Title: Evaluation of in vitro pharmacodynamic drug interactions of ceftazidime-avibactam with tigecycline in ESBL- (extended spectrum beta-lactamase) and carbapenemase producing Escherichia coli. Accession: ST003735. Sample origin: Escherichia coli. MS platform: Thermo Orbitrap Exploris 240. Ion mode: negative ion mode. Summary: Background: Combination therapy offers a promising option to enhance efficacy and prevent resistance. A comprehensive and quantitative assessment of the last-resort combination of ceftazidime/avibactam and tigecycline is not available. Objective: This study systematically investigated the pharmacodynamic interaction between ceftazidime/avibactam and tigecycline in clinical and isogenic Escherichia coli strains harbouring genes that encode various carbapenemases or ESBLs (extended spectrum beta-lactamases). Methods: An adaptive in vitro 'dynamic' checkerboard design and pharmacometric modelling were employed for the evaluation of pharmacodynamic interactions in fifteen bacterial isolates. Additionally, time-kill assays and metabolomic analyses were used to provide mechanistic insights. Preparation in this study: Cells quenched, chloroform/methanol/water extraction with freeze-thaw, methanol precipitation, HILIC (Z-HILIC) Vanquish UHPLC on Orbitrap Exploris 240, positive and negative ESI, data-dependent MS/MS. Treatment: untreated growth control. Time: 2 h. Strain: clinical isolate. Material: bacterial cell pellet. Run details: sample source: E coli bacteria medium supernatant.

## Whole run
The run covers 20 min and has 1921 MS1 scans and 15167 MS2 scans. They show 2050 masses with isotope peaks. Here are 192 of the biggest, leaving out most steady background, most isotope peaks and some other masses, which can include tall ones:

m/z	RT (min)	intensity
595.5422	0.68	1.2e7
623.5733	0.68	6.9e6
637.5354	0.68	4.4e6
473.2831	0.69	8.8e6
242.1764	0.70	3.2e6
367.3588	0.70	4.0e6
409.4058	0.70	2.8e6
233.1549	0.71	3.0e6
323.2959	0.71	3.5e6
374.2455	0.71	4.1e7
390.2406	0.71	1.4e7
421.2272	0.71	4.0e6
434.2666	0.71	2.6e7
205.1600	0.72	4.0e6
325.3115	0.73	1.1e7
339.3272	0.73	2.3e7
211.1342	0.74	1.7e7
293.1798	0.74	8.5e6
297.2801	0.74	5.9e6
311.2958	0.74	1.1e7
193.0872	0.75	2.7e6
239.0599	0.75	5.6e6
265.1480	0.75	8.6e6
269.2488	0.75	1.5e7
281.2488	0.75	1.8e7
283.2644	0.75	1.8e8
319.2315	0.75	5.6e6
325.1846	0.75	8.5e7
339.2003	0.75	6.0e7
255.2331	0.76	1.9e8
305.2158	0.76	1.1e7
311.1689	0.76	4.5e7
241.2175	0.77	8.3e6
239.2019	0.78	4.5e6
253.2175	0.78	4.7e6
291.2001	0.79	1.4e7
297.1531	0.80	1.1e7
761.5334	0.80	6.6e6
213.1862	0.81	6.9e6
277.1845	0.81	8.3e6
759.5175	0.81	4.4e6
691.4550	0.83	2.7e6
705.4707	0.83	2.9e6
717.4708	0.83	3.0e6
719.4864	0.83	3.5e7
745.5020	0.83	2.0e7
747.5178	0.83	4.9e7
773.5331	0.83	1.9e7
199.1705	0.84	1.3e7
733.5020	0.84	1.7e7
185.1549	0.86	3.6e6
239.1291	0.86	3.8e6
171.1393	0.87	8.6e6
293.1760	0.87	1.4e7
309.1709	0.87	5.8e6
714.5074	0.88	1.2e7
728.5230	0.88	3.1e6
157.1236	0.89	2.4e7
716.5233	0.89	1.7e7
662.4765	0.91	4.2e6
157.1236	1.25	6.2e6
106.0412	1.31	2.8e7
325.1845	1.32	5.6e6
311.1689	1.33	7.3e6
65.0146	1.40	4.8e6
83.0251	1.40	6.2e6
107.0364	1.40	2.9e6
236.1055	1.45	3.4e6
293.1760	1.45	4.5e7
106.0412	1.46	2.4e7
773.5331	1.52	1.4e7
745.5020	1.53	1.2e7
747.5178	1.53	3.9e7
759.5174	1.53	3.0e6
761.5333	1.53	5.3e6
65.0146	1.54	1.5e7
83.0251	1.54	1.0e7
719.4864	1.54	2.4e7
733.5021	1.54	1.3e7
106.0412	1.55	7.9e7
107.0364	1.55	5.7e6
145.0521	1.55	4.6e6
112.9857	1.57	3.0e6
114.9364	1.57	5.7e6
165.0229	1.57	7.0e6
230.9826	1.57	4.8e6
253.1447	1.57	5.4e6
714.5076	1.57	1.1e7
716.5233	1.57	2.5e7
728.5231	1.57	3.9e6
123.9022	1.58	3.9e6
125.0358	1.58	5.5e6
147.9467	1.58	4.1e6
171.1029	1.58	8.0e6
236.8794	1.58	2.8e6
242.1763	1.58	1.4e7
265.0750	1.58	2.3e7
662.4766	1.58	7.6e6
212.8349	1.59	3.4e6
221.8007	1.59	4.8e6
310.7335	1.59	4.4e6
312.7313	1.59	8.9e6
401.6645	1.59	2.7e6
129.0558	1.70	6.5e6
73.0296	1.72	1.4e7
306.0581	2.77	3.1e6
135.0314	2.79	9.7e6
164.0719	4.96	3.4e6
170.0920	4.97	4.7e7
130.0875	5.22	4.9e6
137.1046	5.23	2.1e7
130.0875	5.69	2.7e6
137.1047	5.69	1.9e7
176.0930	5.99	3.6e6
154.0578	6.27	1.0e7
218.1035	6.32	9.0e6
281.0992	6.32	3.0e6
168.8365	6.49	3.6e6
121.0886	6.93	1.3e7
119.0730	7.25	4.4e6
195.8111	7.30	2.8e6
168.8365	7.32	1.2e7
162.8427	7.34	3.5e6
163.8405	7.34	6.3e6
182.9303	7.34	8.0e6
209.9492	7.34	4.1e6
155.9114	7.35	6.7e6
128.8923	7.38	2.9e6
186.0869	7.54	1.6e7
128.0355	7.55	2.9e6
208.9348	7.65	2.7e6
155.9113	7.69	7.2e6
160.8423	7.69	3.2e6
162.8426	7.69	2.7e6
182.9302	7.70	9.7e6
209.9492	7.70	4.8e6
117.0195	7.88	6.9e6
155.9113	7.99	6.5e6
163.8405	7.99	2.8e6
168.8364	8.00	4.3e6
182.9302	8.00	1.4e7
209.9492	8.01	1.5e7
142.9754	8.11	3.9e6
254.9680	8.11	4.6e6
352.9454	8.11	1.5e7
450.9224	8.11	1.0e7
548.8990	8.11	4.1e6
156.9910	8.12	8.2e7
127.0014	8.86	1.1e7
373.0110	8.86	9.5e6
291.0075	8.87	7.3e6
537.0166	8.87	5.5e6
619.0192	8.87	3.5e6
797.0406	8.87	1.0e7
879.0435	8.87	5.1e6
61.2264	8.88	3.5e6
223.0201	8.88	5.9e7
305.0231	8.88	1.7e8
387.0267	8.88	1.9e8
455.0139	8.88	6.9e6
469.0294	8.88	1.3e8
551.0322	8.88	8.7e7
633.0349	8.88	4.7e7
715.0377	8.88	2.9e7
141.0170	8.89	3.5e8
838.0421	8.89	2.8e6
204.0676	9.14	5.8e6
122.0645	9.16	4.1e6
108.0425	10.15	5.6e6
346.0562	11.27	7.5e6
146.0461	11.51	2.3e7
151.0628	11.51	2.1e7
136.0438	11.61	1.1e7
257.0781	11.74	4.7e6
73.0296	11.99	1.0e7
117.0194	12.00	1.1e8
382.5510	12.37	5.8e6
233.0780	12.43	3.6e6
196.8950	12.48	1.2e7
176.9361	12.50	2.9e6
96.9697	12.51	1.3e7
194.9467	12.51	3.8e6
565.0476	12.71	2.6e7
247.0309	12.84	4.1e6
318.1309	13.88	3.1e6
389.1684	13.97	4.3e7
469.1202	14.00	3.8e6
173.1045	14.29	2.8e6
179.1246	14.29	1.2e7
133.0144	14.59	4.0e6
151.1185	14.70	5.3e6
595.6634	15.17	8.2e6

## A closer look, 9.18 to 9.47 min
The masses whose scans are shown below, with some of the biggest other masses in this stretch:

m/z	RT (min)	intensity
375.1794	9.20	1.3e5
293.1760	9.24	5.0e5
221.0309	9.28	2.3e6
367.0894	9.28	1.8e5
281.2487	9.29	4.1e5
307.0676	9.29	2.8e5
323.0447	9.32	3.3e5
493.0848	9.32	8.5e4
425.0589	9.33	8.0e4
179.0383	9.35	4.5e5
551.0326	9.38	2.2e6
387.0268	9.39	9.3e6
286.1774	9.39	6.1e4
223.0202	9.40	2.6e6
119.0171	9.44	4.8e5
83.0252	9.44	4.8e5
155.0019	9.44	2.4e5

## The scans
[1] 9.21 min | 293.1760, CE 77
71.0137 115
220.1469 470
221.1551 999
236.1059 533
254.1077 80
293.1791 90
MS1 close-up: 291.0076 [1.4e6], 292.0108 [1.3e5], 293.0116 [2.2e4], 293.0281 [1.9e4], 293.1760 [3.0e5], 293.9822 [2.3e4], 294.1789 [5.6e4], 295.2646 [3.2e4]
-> Precursor ion composition C17H25O4-; no structure assigned.
Fragment ions: 71.0137 C3H3O2- | 220.1469 C14H20O2-• | 221.1551 C14H21O2- | 236.1059 C13H16O4-• | 293.1791 C17H25O4- precursor

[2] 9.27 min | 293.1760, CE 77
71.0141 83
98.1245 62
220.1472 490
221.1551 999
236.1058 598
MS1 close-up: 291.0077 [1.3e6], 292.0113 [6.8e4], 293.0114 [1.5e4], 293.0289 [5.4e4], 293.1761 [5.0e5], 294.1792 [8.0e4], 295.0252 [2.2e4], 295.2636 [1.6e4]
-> Level 4: C17H25O4-.
Fragment ions: 71.0141 C3H3O2- | 220.1472 C14H20O2-• | 221.1551 C14H21O2- | 236.1058 C13H16O4-•

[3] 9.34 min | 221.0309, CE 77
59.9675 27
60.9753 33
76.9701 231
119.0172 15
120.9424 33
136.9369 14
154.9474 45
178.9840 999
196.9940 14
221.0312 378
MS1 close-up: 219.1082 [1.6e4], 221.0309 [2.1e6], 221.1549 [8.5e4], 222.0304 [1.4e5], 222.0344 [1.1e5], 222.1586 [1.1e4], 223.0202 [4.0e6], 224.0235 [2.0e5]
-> Reads as inorganic or metal-containing ion.

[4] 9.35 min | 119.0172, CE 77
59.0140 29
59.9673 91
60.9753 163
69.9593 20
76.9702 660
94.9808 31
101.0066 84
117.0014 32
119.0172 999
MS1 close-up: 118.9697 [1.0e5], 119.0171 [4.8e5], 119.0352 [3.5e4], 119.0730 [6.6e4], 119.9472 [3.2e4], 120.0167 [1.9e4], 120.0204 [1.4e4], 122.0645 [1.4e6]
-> Tentative composition C4H7O2S-. Class: Sulfonyls.
Fragment ions: 59.0140 C2H3O2- | 60.9753 CHOS- | 76.9702 CHO2S- | 101.0066 C4H5OS- | 119.0172 C4H7O2S- precursor

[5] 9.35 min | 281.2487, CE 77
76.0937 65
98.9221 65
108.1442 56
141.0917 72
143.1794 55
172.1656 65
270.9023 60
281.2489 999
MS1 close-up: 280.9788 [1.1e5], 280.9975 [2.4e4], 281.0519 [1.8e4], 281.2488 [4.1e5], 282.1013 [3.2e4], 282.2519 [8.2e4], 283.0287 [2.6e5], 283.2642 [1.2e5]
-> C18H33O2-; most likely C18H34O2 as [M-H]-. No structure assigned.

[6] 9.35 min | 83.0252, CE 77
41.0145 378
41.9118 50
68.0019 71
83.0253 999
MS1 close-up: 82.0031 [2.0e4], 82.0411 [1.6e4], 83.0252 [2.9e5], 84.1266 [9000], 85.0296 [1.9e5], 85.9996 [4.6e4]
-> C3H3N2O-; most likely C3H4N2O as [M-H]-. No structure assigned.
Structure candidates for C3H4N2O [M-H]-, most likely first: N-cyanoacetamide, CC(=O)NC#N: 29% | not listed: 71%
Fragment ions: 68.0019 C2N2O-• | 83.0253 C3H3N2O- precursor

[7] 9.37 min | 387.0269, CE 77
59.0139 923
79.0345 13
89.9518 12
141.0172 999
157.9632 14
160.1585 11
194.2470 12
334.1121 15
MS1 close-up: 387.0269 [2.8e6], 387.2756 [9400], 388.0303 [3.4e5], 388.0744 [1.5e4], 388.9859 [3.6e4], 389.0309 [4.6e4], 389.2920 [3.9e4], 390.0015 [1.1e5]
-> Reads as salt cluster ion (C10H15O10Na4-).

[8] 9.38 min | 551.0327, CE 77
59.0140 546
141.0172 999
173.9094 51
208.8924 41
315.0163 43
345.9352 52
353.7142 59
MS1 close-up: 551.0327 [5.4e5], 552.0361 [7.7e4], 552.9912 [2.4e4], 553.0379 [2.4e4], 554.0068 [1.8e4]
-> Reads as salt cluster ion (C14H21O14Na6-). This scan alone may not settle the call.

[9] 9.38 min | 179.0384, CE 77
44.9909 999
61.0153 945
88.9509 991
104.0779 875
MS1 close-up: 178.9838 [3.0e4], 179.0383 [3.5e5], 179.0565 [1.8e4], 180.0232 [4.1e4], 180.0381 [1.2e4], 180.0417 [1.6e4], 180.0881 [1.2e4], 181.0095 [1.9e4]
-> Tentative composition C6H11O4S-. This scan alone may not settle the call. Some main peaks are unassigned, so the spectrum may be mixed.

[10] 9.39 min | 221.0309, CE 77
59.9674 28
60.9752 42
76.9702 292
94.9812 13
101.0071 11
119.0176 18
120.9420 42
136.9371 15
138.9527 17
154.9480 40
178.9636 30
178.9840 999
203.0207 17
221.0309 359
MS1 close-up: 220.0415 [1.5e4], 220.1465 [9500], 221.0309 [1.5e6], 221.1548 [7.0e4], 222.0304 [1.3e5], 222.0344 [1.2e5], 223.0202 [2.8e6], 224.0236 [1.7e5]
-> Reads as inorganic or metal-containing ion.

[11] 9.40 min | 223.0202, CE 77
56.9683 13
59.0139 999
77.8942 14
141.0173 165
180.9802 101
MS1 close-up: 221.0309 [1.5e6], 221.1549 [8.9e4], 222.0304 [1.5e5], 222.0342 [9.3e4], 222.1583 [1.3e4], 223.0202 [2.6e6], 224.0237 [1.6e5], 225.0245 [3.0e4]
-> Reads as salt cluster ion (C6H9O6Na2-).

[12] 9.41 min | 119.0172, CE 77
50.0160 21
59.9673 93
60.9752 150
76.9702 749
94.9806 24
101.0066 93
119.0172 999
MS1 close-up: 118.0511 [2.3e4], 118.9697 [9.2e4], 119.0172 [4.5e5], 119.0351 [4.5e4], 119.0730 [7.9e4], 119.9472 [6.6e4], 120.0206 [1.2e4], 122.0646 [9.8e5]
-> Tentative composition C4H7O2S-. Class: Sulfonyls.
Fragment ions: 60.9752 CHOS- | 76.9702 CHO2S- | 101.0066 C4H5OS- | 119.0172 C4H7O2S- precursor

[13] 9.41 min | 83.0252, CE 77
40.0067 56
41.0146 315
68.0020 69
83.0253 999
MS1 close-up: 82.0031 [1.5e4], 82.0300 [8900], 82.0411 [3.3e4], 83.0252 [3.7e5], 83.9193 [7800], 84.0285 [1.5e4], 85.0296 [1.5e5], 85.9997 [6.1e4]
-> C3H3N2O-; most likely C3H4N2O as [M-H]-. No structure assigned.
Structure candidates for C3H4N2O [M-H]-, most likely first: N-cyanoacetamide, CC(=O)NC#N: 43% | not listed: 57%
Fragment ions: 68.0020 C2N2O-• | 83.0253 C3H3N2O- precursor

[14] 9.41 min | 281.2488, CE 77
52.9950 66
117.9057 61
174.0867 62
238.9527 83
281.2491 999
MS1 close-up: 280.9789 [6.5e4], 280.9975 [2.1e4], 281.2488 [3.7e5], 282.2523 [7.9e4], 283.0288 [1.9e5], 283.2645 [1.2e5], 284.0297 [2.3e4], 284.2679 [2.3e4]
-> Composition C18H33O2-; not identified further.

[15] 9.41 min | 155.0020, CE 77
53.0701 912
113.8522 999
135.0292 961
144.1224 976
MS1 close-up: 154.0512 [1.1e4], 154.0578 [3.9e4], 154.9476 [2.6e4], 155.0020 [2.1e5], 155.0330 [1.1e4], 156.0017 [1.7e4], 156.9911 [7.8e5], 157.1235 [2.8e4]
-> Tentative composition C3H7O5S-. This scan alone may not settle the call. Some main peaks are unassigned, so the spectrum may be mixed.

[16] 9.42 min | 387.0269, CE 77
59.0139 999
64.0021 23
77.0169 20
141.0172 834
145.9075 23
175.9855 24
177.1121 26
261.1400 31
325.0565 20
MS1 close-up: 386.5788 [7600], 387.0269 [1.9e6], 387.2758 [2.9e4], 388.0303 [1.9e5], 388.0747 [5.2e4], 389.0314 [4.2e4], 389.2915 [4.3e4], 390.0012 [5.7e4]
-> Reads as salt cluster ion (C10H15O10Na4-).

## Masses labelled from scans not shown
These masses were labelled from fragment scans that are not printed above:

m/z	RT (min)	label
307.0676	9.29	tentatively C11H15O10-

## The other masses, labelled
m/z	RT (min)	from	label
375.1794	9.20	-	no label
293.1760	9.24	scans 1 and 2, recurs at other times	C17H25O4- (perhaps background, or a peak's tail)
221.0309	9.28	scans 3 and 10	probably an inorganic or metal-containing ion
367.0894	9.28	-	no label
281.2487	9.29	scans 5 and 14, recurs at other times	probably C18H34O2 [M-H]- (perhaps background, or a peak's tail)
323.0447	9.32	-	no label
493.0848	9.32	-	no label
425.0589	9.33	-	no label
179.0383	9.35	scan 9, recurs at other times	tentatively C6H11O4S- (the spectrum may be mixed) (perhaps background, or a peak's tail)
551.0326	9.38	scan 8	probably a salt cluster ion
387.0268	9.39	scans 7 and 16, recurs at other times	probably a salt cluster ion (perhaps background, or a peak's tail)
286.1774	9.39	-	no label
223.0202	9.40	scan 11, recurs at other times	probably a salt cluster ion (perhaps background, or a peak's tail)
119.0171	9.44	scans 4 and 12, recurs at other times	tentatively C4H7O2S- (perhaps background, or a peak's tail)
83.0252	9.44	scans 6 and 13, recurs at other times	probably C3H4N2O [M-H]- (perhaps background, or a peak's tail)
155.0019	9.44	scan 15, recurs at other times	tentatively C3H7O5S- (the spectrum may be mixed) (perhaps background, or a peak's tail)